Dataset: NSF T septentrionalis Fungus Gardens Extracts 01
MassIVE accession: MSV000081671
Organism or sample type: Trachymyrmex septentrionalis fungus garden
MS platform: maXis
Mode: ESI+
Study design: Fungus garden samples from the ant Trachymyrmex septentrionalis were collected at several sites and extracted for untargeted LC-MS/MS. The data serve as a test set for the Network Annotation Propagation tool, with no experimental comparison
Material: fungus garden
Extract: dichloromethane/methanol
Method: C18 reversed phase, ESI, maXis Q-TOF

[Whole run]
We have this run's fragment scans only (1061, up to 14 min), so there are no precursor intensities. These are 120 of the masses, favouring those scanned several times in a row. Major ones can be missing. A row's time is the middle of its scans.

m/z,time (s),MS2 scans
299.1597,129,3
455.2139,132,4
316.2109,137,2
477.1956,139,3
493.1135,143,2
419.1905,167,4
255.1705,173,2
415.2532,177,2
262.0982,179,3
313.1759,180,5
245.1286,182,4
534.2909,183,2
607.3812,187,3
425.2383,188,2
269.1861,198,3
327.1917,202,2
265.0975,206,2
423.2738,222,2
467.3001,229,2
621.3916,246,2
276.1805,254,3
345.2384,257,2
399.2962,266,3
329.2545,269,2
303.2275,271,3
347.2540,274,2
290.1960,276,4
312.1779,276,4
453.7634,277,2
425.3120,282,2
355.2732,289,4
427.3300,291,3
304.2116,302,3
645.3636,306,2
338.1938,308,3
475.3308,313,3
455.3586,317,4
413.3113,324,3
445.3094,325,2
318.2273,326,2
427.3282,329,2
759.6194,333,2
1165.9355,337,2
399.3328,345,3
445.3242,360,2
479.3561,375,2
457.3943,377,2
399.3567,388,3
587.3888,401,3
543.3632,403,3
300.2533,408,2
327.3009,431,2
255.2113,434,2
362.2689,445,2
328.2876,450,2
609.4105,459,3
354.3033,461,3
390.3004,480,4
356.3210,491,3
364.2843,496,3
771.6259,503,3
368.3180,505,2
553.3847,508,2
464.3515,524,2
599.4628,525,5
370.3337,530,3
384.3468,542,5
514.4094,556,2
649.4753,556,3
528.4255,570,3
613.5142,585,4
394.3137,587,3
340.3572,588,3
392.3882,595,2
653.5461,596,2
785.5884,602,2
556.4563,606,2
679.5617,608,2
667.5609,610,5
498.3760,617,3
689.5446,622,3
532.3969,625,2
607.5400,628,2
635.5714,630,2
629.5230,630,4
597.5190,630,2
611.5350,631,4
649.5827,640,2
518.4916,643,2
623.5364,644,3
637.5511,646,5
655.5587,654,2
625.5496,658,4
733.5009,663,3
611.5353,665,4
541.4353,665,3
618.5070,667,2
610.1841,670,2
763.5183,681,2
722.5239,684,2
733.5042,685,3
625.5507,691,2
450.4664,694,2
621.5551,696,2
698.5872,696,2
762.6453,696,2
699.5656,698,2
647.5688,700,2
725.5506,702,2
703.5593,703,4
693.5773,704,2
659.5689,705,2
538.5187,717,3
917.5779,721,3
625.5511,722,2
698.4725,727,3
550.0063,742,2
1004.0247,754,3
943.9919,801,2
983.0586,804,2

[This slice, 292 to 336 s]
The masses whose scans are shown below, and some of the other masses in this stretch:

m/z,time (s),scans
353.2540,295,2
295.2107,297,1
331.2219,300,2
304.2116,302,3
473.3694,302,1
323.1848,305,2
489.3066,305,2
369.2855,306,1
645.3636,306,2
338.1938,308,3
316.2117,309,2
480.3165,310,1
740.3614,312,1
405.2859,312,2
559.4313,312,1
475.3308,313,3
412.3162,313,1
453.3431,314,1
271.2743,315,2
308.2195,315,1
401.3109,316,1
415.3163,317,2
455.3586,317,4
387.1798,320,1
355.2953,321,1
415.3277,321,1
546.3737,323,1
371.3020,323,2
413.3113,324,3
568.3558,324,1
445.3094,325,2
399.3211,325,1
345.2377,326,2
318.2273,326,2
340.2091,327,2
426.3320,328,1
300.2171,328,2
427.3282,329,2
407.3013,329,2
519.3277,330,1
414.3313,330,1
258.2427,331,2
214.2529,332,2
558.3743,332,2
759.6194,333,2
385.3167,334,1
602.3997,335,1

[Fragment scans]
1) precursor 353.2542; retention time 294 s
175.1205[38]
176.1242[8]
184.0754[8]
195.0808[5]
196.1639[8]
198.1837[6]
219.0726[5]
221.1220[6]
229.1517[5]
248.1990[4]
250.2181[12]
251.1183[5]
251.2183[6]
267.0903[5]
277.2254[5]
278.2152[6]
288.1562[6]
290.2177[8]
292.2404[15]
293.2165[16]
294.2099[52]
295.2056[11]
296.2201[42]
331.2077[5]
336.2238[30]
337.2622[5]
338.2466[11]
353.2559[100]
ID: Tentative composition C18H33N4O3+.

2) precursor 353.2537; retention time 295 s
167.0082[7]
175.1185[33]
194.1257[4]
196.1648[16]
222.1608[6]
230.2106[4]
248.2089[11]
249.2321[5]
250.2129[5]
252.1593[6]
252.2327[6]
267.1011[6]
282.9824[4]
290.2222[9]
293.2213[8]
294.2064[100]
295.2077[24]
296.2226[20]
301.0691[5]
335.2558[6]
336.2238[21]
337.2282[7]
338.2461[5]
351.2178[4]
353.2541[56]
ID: Tentative composition C18H33N4O3+. Estimated probability 0.81.
Peak formulas, by exact mass: 353.2541 C18H33N4O3+ (precursor); 296.2226 C17H30NO3+; 294.2064 C17H28NO3+; 293.2213 C17H29N2O2+; 290.2222 C17H28N3O+; 252.2327 C16H30NO+; 252.1593 C14H22NO3+; 250.2129 C11H28N3O3+; 249.2321 C16H29N2+; 230.2106 C13H28NO2+; 222.1608 C12H20N3O+; 175.1185 C6H15N4O2+

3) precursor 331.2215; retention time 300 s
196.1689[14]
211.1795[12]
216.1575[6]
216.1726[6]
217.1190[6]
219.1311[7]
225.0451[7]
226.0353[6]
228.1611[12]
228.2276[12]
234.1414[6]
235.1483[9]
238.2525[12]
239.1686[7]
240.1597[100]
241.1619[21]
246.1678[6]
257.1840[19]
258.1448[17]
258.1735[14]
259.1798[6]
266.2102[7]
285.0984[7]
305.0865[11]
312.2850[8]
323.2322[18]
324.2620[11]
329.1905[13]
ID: Tentative formulas, best first: C16H31N2O5+ 0.11.

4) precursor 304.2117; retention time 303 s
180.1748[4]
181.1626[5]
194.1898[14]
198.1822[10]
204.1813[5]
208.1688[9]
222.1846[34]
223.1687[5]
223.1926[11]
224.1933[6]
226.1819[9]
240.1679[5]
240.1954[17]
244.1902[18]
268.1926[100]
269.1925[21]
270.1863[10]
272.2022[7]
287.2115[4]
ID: Tentative composition C15H30NO5+.

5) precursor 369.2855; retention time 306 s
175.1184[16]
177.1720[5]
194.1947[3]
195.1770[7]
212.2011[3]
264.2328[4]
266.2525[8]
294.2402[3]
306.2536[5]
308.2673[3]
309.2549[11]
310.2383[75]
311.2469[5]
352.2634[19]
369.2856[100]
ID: Ion C19H37N4O3+, likely [M+H]+ of C19H36N4O3; structure open. Estimated probability 0.77. Likely class: Carboxylic acids and derivatives.
Peak formulas, by exact mass: 369.2856 C19H37N4O3+ (precursor); 310.2383 C18H32NO3+; 306.2536 C18H32N3O+; 264.2328 C17H30NO+; 212.2011 C13H26NO+; 175.1184 C6H15N4O2+

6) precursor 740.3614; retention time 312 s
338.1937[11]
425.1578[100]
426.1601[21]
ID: Tentative formulas, best first: C38H55NNaO12+ 0.35.

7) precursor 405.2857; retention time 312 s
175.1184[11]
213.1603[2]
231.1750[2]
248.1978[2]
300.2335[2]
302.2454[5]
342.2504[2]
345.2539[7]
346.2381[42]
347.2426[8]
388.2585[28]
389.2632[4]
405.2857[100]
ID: Ion C22H37N4O3+, likely [M+H]+ of C22H36N4O3; structure open. Estimated probability 0.82. Likely class: Carboxylic acids and derivatives.
Peak formulas, by exact mass: 405.2857 C22H37N4O3+ (precursor); 388.2585 C22H34N3O3+; 346.2381 C21H32NO3+; 345.2539 C21H33N2O2+; 302.2454 C18H30N4+•; 248.1978 C11H26N3O3+; 231.1750 C16H23O+; 213.1603 C11H21N2O2+; 175.1184 C6H15N4O2+

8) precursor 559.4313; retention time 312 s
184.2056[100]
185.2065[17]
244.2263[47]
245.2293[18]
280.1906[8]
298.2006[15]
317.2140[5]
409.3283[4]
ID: Tentative formulas, best first: C30H59N2O7+ 0.22.

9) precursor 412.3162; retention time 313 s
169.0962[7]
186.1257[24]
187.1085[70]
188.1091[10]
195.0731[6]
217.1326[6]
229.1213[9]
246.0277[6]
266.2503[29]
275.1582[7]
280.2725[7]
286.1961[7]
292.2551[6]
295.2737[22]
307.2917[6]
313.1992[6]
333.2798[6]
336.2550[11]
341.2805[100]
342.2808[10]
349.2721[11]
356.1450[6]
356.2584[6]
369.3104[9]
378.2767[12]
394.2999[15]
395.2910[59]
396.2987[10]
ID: Tentative composition C22H42N3O4+. Estimated probability 0.81.
Peak formulas, by exact mass: 395.2910 C22H39N2O4+; 369.3104 C21H41N2O3+; 341.2805 C19H37N2O3+; 295.2737 C18H35N2O+; 217.1326 C13H17N2O+; 187.1085 C8H15N2O3+; 169.0962 C8H13N2O2+

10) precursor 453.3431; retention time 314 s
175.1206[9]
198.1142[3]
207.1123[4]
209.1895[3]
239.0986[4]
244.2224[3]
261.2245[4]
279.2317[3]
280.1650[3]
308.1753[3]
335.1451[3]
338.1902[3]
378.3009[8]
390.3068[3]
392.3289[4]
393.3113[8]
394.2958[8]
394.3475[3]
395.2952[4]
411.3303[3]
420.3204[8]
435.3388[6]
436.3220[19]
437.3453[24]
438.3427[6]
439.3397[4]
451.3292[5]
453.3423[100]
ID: Tentative composition C24H45N4O4+.

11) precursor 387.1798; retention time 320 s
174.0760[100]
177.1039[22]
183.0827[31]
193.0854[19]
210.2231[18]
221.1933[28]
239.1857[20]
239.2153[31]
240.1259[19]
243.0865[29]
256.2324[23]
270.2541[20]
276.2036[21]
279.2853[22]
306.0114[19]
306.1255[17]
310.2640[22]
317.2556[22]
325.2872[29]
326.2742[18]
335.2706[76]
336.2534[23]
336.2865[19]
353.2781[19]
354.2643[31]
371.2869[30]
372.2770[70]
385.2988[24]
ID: Ion formula C22H27O6+; adduct and structure open. This scan alone may not settle the call. Much of the strong signal is not assigned to this ion.

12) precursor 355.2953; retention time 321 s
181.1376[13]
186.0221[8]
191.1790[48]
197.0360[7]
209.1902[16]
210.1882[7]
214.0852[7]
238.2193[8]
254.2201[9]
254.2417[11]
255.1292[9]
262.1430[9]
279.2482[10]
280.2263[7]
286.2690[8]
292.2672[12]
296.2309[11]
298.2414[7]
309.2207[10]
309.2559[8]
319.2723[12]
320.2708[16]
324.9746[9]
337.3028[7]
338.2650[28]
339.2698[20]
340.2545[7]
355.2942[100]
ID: Tentative composition C20H39N2O3+.

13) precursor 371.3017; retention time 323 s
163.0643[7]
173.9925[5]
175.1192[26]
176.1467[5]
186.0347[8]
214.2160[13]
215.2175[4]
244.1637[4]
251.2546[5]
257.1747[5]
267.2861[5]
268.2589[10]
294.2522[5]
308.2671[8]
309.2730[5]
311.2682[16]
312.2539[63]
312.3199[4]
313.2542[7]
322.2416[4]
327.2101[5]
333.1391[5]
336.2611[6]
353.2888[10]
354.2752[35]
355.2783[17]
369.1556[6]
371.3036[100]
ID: Tentative formulas, best first: C19H39N4O3+ 0.97. The first would be C19H38N4O3 as [M+H]+. Assuming C19H39N4O3+: assigned ions: 354.2752 C19H36N3O3+, 312.2539 C18H34NO3+, 311.2682 C18H35N2O2+, 214.2160 C13H28NO+, 175.1192 C6H15N4O2+. Precursor loses NH3 to 354.2752.

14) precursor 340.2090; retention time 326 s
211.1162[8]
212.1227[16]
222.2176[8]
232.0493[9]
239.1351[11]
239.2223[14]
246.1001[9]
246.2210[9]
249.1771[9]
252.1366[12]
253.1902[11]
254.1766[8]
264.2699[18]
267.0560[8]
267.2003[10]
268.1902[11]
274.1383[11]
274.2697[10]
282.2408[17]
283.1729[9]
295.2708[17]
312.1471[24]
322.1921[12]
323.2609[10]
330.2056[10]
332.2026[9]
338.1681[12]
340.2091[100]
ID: Ion formula C16H31NNaO5+; adduct and structure open. Another ion of the same compound would help confirm this.

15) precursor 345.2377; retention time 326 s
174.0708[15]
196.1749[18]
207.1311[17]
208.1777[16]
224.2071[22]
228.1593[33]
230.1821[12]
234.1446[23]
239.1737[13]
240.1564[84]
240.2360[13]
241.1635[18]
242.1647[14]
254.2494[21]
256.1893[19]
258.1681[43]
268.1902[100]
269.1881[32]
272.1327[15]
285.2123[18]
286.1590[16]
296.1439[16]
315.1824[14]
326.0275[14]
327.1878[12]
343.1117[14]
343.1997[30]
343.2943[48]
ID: Tentative composition C17H33N2O5+. Much of the strong signal is not assigned to this ion.

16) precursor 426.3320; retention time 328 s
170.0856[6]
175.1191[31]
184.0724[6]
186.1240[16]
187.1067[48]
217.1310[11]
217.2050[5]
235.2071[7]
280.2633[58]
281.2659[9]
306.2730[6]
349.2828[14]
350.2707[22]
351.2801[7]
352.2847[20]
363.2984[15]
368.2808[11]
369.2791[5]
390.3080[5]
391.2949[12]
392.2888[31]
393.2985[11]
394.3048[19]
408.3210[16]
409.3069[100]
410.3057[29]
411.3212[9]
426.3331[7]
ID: Ion C23H44N3O4+, likely [M+H]+ of C23H43N3O4; structure open. Estimated probability 0.83.
Peak formulas, by exact mass: 426.3331 C23H44N3O4+ (precursor); 409.3069 C23H41N2O4+; 408.3210 C23H42N3O3+; 394.3048 C22H40N3O3+; 393.2985 C22H39N3O3+•; 392.2888 C22H38N3O3+; 391.2949 C23H39N2O3+; 368.2808 C21H38NO4+; 352.2847 C21H38NO3+; 280.2633 C18H34NO+; 187.1067 C8H15N2O3+; 186.1240 C8H16N3O2+

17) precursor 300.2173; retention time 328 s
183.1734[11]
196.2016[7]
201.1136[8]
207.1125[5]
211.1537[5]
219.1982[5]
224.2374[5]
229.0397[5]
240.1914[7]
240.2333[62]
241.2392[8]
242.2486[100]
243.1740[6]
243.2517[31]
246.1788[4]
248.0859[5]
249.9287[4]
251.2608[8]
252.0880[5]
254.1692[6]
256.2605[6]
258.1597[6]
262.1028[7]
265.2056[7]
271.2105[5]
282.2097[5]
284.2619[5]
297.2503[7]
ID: Tentative composition C16H30NO4+. Another ion of the same compound would help confirm this. Much of the strong signal is not assigned to this ion.

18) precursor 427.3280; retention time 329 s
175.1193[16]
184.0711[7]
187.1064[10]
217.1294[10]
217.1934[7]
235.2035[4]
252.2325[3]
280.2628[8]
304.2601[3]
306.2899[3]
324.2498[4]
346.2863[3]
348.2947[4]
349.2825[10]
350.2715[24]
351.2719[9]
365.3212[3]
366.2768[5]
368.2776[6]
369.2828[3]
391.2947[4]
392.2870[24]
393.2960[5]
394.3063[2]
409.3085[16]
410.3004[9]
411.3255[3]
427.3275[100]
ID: Precursor loses NH3 to 410.3004, C6H6 to 349.2825.

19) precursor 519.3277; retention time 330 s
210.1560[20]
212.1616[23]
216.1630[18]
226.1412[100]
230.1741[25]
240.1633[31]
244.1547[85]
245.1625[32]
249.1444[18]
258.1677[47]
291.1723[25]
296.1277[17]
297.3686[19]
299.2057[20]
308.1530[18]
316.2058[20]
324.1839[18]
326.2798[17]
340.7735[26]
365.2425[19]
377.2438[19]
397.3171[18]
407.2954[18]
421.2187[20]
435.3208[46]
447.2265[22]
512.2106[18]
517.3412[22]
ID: Tentative composition C28H48NaO7+. Another ion of the same compound would help confirm this. Much of the strong signal is not assigned to this ion.

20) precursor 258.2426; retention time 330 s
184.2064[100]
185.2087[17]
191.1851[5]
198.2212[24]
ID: Ion C15H32NO2+, likely [M+H]+ of C15H31NO2; structure open. Estimated probability 0.85.
Peak formulas, by exact mass: 198.2212 C13H28N+; 184.2064 C12H26N+

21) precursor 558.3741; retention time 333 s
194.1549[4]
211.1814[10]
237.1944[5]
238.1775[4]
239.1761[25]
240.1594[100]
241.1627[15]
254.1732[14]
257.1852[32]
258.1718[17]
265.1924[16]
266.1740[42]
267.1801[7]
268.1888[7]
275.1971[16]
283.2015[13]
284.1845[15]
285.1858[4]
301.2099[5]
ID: Ion formula C28H52N3O8+; adduct and structure open. Estimated probability 0.93.
Peak formulas, by exact mass: 284.1845 C15H26NO4+; 283.2015 C15H27N2O3+; 275.1971 C13H27N2O4+; 266.1740 C15H24NO3+; 258.1718 C16H22N2O+•; 257.1852 C13H25N2O3+; 240.1594 C13H22NO3+; 239.1761 C13H23N2O2+

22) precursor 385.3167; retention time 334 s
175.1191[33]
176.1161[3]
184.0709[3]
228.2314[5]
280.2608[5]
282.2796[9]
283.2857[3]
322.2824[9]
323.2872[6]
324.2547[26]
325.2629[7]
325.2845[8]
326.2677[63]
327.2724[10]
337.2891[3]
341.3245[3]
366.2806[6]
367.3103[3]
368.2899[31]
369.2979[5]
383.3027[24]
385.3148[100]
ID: Ion formula C20H41N4O3+; adduct and structure open. Estimated probability 1.00. Likely class: Carboxylic acids and derivatives.
Peak formulas, by exact mass: 385.3148 C20H41N4O3+ (precursor); 368.2899 C20H38N3O3+; 326.2677 C19H36NO3+; 325.2845 C19H37N2O2+; 282.2796 C18H36NO+; 228.2314 C14H30NO+; 184.0709 C7H10N3O3+; 175.1191 C6H15N4O2+

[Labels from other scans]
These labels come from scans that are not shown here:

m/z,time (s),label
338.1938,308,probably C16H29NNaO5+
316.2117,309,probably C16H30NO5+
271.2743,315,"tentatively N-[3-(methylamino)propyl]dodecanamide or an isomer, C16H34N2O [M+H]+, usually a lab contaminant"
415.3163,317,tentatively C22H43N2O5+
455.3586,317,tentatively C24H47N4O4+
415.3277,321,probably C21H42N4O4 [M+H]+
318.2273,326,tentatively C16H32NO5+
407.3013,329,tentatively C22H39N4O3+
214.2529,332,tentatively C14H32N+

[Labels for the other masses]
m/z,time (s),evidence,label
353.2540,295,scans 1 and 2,tentatively C18H33N4O3+
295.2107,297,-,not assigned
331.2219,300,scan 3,not assigned
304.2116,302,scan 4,tentatively C15H30NO5+
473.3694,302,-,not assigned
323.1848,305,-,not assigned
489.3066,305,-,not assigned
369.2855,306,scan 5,probably C19H36N4O3 [M+H]+
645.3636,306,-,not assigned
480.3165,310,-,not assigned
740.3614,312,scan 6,not assigned
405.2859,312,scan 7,probably C22H36N4O3 [M+H]+
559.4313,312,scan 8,not assigned
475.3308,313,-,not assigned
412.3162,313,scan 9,tentatively C22H42N3O4+
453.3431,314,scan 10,tentatively C24H45N4O4+
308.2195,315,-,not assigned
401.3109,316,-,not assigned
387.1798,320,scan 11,probably C22H27O6+ (the spectrum may be mixed)
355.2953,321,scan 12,tentatively C20H39N2O3+
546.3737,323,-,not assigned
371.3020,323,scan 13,not assigned
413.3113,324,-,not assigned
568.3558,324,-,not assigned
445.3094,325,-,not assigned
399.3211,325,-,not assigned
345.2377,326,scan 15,tentatively C17H33N2O5+ (the spectrum may be mixed)
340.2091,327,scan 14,probably C16H31NNaO5+
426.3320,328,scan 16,probably C23H43N3O4 [M+H]+
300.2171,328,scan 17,tentatively C16H30NO4+ (the spectrum may be mixed)
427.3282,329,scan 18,not assigned
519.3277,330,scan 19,tentatively C28H48NaO7+ (the spectrum may be mixed)
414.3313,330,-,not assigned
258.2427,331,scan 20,probably C15H31NO2 [M+H]+
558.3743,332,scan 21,C28H52N3O8+
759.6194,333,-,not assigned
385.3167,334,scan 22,C20H41N4O3+
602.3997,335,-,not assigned